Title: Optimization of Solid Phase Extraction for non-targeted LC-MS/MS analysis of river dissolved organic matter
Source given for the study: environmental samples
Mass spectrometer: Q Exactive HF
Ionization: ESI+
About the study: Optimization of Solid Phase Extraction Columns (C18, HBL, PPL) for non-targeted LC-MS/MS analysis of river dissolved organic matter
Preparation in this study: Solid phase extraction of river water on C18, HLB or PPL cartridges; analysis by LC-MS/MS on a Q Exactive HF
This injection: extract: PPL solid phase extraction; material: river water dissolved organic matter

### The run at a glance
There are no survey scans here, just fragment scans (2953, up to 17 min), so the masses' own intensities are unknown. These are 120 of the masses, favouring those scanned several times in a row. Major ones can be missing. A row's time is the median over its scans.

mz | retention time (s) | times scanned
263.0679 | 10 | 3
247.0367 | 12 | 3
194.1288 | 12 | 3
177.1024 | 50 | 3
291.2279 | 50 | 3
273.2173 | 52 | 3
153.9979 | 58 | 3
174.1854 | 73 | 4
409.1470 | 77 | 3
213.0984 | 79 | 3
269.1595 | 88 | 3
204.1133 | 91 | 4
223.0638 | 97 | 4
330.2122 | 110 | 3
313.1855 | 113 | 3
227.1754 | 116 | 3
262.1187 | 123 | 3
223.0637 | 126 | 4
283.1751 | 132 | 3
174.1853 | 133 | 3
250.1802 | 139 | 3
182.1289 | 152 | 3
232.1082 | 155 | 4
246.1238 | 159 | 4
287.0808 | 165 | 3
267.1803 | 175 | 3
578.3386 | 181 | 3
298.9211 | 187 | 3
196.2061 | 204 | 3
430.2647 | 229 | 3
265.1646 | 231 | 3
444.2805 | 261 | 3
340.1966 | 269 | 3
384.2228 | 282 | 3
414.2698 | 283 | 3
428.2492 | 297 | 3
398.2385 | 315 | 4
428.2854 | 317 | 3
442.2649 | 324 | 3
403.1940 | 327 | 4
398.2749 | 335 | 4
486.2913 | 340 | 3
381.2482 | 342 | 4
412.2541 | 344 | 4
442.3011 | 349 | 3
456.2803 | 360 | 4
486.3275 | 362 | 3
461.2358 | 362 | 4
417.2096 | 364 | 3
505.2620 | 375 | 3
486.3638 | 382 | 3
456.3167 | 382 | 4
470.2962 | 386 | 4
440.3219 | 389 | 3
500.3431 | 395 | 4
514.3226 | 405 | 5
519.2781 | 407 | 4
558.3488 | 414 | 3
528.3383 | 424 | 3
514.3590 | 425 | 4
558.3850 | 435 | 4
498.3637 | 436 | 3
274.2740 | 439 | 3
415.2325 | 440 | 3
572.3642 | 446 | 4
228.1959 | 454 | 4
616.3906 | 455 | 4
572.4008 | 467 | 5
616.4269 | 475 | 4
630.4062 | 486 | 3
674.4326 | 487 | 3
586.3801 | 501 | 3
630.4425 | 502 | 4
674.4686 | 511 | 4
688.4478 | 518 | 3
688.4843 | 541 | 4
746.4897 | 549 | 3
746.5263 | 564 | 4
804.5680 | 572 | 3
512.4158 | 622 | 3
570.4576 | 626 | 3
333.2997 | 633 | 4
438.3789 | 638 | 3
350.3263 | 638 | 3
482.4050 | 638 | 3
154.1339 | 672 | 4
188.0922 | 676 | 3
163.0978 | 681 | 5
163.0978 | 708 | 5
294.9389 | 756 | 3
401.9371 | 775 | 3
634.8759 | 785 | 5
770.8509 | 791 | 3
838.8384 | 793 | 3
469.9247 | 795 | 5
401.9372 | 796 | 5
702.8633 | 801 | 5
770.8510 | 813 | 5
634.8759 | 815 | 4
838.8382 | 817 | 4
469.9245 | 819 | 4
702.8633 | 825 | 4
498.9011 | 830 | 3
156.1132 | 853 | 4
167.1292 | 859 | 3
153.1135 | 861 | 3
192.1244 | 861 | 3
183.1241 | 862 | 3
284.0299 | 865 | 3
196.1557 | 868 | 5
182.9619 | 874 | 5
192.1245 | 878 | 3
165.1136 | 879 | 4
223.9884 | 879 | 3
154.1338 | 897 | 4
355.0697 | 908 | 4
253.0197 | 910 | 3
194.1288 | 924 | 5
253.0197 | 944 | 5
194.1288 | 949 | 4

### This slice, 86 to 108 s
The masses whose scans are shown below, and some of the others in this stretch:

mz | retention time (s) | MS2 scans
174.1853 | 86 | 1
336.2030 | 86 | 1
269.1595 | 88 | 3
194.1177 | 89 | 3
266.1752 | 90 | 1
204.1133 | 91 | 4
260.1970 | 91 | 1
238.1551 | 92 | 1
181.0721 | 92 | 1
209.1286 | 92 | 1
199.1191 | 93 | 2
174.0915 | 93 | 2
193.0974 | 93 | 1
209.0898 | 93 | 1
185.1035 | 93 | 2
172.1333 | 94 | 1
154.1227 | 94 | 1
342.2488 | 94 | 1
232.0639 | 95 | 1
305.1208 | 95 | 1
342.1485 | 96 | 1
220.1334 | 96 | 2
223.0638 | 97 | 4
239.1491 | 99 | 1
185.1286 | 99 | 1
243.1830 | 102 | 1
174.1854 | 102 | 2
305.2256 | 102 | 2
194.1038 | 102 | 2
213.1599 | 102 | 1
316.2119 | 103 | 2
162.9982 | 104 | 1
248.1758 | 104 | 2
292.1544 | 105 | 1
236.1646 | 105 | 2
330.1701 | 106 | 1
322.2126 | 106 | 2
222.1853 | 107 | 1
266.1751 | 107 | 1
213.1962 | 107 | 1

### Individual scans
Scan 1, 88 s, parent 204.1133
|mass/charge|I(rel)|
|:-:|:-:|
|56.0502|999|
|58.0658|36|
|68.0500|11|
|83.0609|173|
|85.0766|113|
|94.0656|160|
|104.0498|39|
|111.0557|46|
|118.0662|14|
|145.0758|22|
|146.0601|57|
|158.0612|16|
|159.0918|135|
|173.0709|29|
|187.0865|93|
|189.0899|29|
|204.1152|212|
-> Putatively 4-Aminoantipyrine (C11H13N3O, [M+H]+): Cc1c(N)c(=O)n(-c2ccccc2)n1C.
Assigned peaks: 204.1152 = C11H14N3O+ (precursor) | 187.0865 = C11H11N2O+ | 173.0709 = C10H9N2O+ | 159.0918 = C10H11N2+ | 158.0612 = C10H8NO+ | 146.0601 = C9H8NO+ | 145.0758 = C9H9N2+ | 118.0662 = C8H8N+ | 111.0557 = C5H7N2O+ | 104.0498 = C7H6N+ | 94.0656 = C6H8N+ | 85.0766 = C4H9N2+ | 83.0609 = C4H7N2+ | 68.0500 = C4H6N+ | 58.0658 = C3H8N+ | 56.0502 = C3H6N+

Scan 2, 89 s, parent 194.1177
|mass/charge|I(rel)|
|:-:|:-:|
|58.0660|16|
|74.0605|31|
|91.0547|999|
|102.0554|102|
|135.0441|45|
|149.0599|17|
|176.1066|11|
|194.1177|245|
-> The ion is C11H16NO2+.
Assigned peaks: 194.1177 = C11H16NO2+ (precursor) | 135.0441 = C8H7O2+ | 102.0554 = C4H8NO2+ | 91.0547 = C7H7+

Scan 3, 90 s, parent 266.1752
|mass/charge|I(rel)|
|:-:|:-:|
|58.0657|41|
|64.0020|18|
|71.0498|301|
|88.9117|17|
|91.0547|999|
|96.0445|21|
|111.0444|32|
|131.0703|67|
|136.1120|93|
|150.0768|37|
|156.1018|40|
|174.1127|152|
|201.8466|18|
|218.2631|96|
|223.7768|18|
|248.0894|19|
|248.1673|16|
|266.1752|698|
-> The ion is C15H24NO3+.
Possible structures for C15H24NO3 [M]+ (probability): C[N+](C)(CCCC(O)CC(=O)O)Cc1ccccc1 (in silico), p=17% | none of these, p=83%
Assigned peaks: 266.1752 = C15H24NO3+ (precursor) | 174.1127 = C8H16NO3+ | 156.1018 = C8H14NO2+ | 136.1120 = C9H14N+ | 131.0703 = C6H11O3+ | 91.0547 = C7H7+ | 71.0498 = C4H7O+ | 58.0657 = C3H8N+

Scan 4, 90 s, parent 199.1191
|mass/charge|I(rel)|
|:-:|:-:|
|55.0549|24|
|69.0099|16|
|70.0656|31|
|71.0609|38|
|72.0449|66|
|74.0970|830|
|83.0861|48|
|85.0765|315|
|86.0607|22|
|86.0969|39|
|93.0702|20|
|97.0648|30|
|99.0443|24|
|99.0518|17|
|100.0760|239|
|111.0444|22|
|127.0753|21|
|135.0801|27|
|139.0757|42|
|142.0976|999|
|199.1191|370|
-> [M+H]+ of C8H14N4O2; best candidate, uncertain: Mebicar, CN1C(=O)N(C)C2C1N(C)C(=O)N2C.
Possible structures for C8H14N4O2 [M+H]+ (probability): Mebicar, CN1C(=O)N(C)C2C1N(C)C(=O)N2C, p=68% | none of these, p=32%
Assigned peaks: 199.1191 = C8H15N4O2+ (precursor) | 142.0976 = C6H12N3O+ | 100.0760 = C5H10NO+ | 85.0765 = C4H9N2+ | 83.0861 = C6H11+ | 74.0970 = C4H12N+ | 72.0449 = C3H6NO+

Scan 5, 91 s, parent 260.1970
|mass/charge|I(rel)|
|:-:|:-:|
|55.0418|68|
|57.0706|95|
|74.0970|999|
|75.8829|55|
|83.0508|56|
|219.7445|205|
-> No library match. Candidate ion formulas, none certain: C12H26N3O3+, score 0.12. By mass alone: 74.0970 C4H12N+.

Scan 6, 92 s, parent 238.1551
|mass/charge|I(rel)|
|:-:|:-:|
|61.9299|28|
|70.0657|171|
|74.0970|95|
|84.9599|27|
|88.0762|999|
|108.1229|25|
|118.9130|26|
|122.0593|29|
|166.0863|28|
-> The ion is C12H20N3O2+.
Assigned peaks: 88.0762 = C4H10NO+ | 74.0970 = C4H12N+ | 70.0657 = C4H8N+

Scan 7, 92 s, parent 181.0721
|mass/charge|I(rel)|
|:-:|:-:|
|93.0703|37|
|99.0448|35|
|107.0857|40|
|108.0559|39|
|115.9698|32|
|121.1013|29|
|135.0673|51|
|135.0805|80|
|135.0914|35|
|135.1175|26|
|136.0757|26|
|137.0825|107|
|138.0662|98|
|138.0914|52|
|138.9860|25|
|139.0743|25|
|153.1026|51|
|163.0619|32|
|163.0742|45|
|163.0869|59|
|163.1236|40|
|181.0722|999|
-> [M+H]+ of C7H8N4O2; best candidate, uncertain: Theobromine, Cn1cnc2c1c(=O)[nH]c(=O)n2C.

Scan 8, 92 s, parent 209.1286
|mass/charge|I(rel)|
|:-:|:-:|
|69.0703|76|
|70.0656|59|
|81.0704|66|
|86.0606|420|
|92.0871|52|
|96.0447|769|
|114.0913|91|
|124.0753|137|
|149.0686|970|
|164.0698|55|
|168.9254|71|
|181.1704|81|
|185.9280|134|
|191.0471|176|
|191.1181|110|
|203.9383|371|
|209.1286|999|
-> Ion formula probably C11H17N2O2+. This ion alone may not settle the call.

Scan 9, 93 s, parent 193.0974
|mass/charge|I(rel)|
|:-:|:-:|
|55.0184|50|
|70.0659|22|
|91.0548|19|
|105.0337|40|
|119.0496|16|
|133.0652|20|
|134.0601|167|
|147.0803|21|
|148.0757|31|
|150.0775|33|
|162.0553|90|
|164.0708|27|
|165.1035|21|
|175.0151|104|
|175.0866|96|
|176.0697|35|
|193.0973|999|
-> Ion formula probably C10H13N2O2+.
Assigned peaks: 193.0973 = C10H13N2O2+ (precursor) | 175.0866 = C10H11N2O+ | 164.0708 = C9H10NO2+ | 162.0553 = C9H8NO2+ | 148.0757 = C9H10NO+ | 134.0601 = C8H8NO+ | 133.0652 = C9H9O+ | 119.0496 = C8H7O+ | 105.0337 = C7H5O+ | 91.0548 = C7H7+ | 70.0659 = C4H8N+ | 55.0184 = C3H3O+

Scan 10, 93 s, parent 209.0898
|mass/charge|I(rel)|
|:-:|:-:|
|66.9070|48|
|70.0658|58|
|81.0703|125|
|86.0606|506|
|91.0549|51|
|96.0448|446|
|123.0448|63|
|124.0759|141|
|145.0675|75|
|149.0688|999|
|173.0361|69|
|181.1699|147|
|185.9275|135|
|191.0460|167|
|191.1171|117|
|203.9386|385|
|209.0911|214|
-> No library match. No confident formula. Precursor loses C2H4O2 to 149.0688. By mass alone: 124.0759 C7H10NO+, 96.0448 C5H6NO+, 86.0606 C4H8NO+, 81.0703 C6H9+.

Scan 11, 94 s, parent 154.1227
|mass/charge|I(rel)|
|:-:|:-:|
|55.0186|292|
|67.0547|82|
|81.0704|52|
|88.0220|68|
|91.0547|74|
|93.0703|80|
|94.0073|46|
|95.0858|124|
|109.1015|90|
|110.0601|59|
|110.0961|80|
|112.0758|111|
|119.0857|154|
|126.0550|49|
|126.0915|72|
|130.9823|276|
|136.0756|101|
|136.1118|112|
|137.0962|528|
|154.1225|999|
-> Likely gabapentin, NCC1(CC(=O)O)CCCCC1 (C9H17NO2, [M+H-H2O]+).
Possible structures for C9H17NO2 [M+H-H2O]+ (probability): gabapentin, NCC1(CC(=O)O)CCCCC1, p=78% | none of these, p=22%
Assigned peaks: 154.1225 = C9H16NO+ (precursor) | 137.0962 = C9H13O+ | 136.1118 = C9H14N+ | 126.0915 = C7H12NO+ | 119.0857 = C9H11+ | 112.0758 = C6H10NO+ | 110.0961 = C7H12N+ | 110.0601 = C6H8NO+ | 109.1015 = C8H13+ | 95.0858 = C7H11+ | 93.0703 = C7H9+ | 91.0547 = C7H7+ | 81.0704 = C6H9+ | 67.0547 = C5H7+ | 55.0186 = C3H3O+

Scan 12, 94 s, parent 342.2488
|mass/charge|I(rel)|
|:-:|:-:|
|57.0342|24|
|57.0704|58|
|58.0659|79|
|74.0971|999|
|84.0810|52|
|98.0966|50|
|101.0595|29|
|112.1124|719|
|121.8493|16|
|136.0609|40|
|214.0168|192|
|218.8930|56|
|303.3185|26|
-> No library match. No confident formula. By mass alone: 112.1124 C7H14N+, 98.0966 C6H12N+, 84.0810 C5H10N+, 57.0704 C4H9+.

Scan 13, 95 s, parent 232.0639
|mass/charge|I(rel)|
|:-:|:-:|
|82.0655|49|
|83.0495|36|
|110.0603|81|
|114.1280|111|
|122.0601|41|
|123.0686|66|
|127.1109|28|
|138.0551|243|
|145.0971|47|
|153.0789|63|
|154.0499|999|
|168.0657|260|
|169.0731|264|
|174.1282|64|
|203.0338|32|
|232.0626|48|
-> Likely formula C9H13NO4S ([M+H]+, ion C9H14NO4S+). This spectrum alone may not be enough to confirm it.
Possible structures for C9H13NO4S [M+H]+ (probability): 3,4-dimethoxy-2-(methylsulfonylmethyl)pyridine, COc1ccnc(CS(C)(=O)=O)c1OC, p=40% | none of these, p=60%
Assigned peaks: 232.0626 = C9H14NO4S+ (precursor) | 169.0731 = C8H11NO3+• | 168.0657 = C8H10NO3+ | 154.0499 = C7H8NO3+ | 138.0551 = C7H8NO2+ | 122.0601 = C7H8NO+ | 110.0603 = C6H8NO+ | 82.0655 = C5H8N+

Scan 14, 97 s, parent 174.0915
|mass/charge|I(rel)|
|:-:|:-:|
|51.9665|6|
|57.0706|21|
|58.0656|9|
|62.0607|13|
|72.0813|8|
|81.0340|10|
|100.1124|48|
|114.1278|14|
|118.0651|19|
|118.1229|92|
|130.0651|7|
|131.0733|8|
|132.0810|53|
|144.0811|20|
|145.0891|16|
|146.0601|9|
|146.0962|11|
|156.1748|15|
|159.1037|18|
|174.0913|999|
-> The ion is C11H12NO+.

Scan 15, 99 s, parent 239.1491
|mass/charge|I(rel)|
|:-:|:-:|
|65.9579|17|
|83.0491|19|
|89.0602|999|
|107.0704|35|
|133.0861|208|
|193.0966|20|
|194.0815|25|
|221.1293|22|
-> [M+H]+ of C10H22O6; best candidate, uncertain: pentaethylene glycol, OCCOCCOCCOCCOCCO.
Possible structures for C10H22O6 [M+H]+ (probability): pentaethylene glycol, OCCOCCOCCOCCOCCO, p=59% | none of these, p=41%
Assigned peaks: 133.0861 = C6H13O3+ | 89.0602 = C4H9O2+

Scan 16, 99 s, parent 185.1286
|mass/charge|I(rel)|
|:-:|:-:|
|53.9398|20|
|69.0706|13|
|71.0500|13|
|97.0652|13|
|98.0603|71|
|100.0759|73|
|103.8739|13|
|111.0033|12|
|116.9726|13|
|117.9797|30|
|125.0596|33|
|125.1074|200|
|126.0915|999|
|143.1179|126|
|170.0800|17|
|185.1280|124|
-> Likely N-[3-(2-oxopyrrolidin-1-yl)propyl]acetamide, CC(=O)NCCCN1CCCC1=O (C9H16N2O2, [M+H]+).
Possible structures for C9H16N2O2 [M+H]+ (probability): N-[3-(2-oxopyrrolidin-1-yl)propyl]acetamide, CC(=O)NCCCN1CCCC1=O, p=75% | none of these, p=25%
Assigned peaks: 185.1280 = C9H17N2O2+ (precursor) | 143.1179 = C7H15N2O+ | 126.0915 = C7H12NO+ from *CCCN1CCCC1=O | 125.1074 = C7H13N2+ | 100.0759 = C5H10NO+ | 98.0603 = C5H8NO+

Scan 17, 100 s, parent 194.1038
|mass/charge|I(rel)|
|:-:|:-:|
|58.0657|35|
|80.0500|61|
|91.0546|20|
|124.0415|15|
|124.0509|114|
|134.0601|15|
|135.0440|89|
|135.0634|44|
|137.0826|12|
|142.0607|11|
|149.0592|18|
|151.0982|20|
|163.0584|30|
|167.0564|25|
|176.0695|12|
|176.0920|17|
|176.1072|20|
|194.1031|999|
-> Ion formula probably C8H12N5O+.
Assigned peaks: 194.1031 = C8H12N5O+ (precursor) | 176.0695 = C8H8N4O+• | 151.0982 = C7H11N4+ | 149.0592 = C7H7N3O+• | 137.0826 = C6H9N4+ | 124.0509 = C5H6N3O+ | 80.0500 = C5H6N+ | 58.0657 = C3H8N+

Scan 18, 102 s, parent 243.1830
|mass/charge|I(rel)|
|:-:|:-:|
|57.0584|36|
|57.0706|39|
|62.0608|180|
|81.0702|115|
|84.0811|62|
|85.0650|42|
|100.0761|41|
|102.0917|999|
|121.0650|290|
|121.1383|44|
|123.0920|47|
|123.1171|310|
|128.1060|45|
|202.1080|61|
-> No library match. No confident formula. By mass alone: 123.1171 C9H15+, 102.0917 C5H12NO+, 84.0811 C5H10N+, 81.0702 C6H9+.

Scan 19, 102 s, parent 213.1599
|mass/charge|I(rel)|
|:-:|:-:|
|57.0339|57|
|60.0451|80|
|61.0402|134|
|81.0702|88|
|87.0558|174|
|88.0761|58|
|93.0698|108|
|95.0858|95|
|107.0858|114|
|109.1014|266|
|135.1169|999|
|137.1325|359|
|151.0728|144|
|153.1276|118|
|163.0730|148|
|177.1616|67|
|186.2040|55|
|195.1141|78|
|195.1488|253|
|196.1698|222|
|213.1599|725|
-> Likely formula C11H20N2O2 ([M+H]+, ion C11H21N2O2+).
Assigned peaks: 213.1599 = C11H21N2O2+ (precursor) | 195.1488 = C11H19N2O+ | 153.1276 = C10H17O+ | 137.1325 = C10H17+ | 135.1169 = C10H15+ | 109.1014 = C8H13+ | 107.0858 = C8H11+ | 95.0858 = C7H11+ | 93.0698 = C7H9+ | 88.0761 = C4H10NO+ | 87.0558 = C3H7N2O+ | 81.0702 = C6H9+ | 60.0451 = C2H6NO+ | 57.0339 = C3H5O+

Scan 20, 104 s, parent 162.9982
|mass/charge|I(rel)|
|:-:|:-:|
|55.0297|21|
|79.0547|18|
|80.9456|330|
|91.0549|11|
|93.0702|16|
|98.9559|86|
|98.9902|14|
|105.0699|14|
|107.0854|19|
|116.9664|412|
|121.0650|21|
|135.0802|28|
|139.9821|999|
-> Likely inorganic or metal-containing ion.

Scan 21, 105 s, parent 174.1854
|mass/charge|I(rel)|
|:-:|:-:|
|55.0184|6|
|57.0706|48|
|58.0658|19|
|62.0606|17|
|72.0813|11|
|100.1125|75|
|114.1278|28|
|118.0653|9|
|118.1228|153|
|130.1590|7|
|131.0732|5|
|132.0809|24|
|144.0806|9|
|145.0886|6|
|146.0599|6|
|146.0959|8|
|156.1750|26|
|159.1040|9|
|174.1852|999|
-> Likely 2-(dibutylamino)ethanol, CCCCN(CCO)CCCC (C10H23NO, [M+H]+). Likely class: Organonitrogen compounds.
Possible structures for C10H23NO [M+H]+ (probability): 2-(dibutylamino)ethanol, CCCCN(CCO)CCCC, p=81% | none of these, p=19%
Assigned peaks: 174.1852 = C10H24NO+ (precursor) | 156.1750 = C10H22N+ | 130.1590 = C8H20N+ | 118.1228 = C6H16NO+ from *N(CCO)CCCC | 114.1278 = C7H16N+ | 100.1125 = C6H14N+ | 72.0813 = C4H10N+ | 62.0606 = C2H8NO+ | 58.0658 = C3H8N+ | 57.0706 = C4H9+ from *CCCC

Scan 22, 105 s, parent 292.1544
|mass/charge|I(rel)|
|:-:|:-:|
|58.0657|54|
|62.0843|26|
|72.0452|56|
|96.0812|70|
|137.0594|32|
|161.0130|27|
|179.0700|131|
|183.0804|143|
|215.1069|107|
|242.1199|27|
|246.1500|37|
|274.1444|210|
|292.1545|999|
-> Likely formula C16H21NO4 ([M+H]+, ion C16H22NO4+).
Assigned peaks: 292.1545 = C16H22NO4+ (precursor) | 274.1444 = C16H20NO3+ | 246.1500 = C15H20NO2+ | 215.1069 = C14H15O2+ | 183.0804 = C13H11O+ | 179.0700 = C10H11O3+ | 137.0594 = C8H9O2+ | 96.0812 = C6H10N+ | 72.0452 = C3H6NO+ | 58.0657 = C3H8N+

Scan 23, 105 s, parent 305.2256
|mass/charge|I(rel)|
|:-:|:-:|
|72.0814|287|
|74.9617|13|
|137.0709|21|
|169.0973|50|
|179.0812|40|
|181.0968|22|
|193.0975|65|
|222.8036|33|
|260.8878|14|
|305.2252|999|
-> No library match. No confident formula.

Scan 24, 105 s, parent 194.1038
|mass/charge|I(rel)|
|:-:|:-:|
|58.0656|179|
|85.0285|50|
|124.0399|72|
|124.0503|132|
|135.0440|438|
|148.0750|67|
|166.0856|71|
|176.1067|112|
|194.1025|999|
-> The ion is C8H12N5O+. A better scan would help confirm this.

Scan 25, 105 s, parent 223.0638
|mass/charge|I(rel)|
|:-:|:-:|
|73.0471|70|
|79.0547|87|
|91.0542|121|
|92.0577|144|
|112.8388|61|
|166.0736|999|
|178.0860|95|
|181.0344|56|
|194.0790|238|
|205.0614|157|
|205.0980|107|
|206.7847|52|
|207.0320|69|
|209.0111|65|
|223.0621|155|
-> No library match. No confident formula. By mass alone: 91.0542 C7H7+, 79.0547 C6H7+.

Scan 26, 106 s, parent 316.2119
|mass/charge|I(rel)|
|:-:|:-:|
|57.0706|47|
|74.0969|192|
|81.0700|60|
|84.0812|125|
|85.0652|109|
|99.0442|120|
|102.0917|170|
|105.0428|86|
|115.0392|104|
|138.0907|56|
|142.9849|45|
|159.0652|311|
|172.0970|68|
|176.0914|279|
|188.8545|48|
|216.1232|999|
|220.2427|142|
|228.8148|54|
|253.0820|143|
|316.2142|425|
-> [M+H]+ of C16H29NO5; best candidate, uncertain: COC(=O)CCC(=O)OCCN1C(C)(C)CC(O)CC1(C)C.
Possible structures for C16H29NO5 [M+H]+ (probability): COC(=O)CCC(=O)OCCN1C(C)(C)CC(O)CC1(C)C, p=62% | C=C(CC(=O)OC)OOCCN1C(C)(C)CC(O)CC1(C)C, p=6% | COC(=O)CCC(=O)OCCN1C(C)(C)CCC(O)C1(C)C, p=3% | none of these, p=29%
Assigned peaks: 316.2142 = C16H30NO5+ (precursor) | 216.1232 = C10H18NO4+ | 176.0914 = C7H14NO4+ | 172.0970 = C8H14NO3+ | 159.0652 = C7H11O4+ | 138.0907 = C8H12NO+ | 115.0392 = C5H7O3+ | 102.0917 = C5H12NO+ | 99.0442 = C5H7O2+ | 85.0652 = C5H9O+ | 84.0812 = C5H10N+ | 81.0700 = C6H9+ | 74.0969 = C4H12N+ | 57.0706 = C4H9+

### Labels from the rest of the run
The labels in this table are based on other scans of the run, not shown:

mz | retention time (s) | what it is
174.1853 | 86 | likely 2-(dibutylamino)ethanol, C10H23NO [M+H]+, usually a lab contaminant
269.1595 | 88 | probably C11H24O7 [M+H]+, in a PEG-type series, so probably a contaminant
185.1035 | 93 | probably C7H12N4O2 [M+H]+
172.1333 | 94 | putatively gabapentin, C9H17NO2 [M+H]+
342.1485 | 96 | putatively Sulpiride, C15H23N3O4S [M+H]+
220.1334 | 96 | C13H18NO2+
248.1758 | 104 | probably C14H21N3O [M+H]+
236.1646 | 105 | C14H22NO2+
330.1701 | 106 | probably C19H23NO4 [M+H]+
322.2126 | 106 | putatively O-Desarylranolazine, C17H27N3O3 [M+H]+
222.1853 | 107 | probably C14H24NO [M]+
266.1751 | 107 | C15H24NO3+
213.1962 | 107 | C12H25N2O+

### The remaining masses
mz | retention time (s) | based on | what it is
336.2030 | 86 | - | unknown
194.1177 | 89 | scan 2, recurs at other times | C11H16NO2+ (perhaps background, or a peak's tail)
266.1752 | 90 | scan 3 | C15H24NO3+
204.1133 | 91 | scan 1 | putatively 4-Aminoantipyrine, C11H13N3O [M+H]+
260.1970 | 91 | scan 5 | unknown
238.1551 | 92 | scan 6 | C12H20N3O2+
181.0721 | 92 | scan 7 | tentatively Theobromine, C7H8N4O2 [M+H]+
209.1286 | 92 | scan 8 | tentatively C11H17N2O2+
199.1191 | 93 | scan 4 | tentatively Mebicar, C8H14N4O2 [M+H]+
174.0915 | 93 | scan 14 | probably C11H12NO+
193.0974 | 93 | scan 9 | tentatively C10H13N2O2+
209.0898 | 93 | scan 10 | unknown
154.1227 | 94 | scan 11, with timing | probably [M+H-H2O]+ of the molecule that gives 172.1333 (putatively gabapentin)
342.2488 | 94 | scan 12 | unknown
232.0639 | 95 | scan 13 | probably C9H13NO4S [M+H]+
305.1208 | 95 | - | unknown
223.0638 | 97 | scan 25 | unknown
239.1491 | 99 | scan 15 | tentatively pentaethylene glycol, C10H22O6 [M+H]+, usually a lab contaminant
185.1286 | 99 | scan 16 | likely N-[3-(2-oxopyrrolidin-1-yl)propyl]acetamide, C9H16N2O2 [M+H]+
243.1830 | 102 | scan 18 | unknown
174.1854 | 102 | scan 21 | likely 2-(dibutylamino)ethanol, C10H23NO [M+H]+, usually a lab contaminant
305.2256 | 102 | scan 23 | unknown
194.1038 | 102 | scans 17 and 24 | tentatively C8H12N5O+
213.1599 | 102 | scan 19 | probably C11H20N2O2 [M+H]+
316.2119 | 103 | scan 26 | tentatively COC(=O)CCC(=O)OCCN1C(C)(C)CC(O)CC1(C)C, C16H29NO5 [M+H]+, usually a lab contaminant
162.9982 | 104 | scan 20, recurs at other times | probably an inorganic or metal-containing ion (perhaps background, or a peak's tail)
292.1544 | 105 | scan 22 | probably C16H21NO4 [M+H]+

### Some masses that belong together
- At 94 s, 2 masses probably come from one molecule, putatively gabapentin (C9H17NO2): 172.1333 [M+H]+ and 154.1227 [M+H-H2O]+.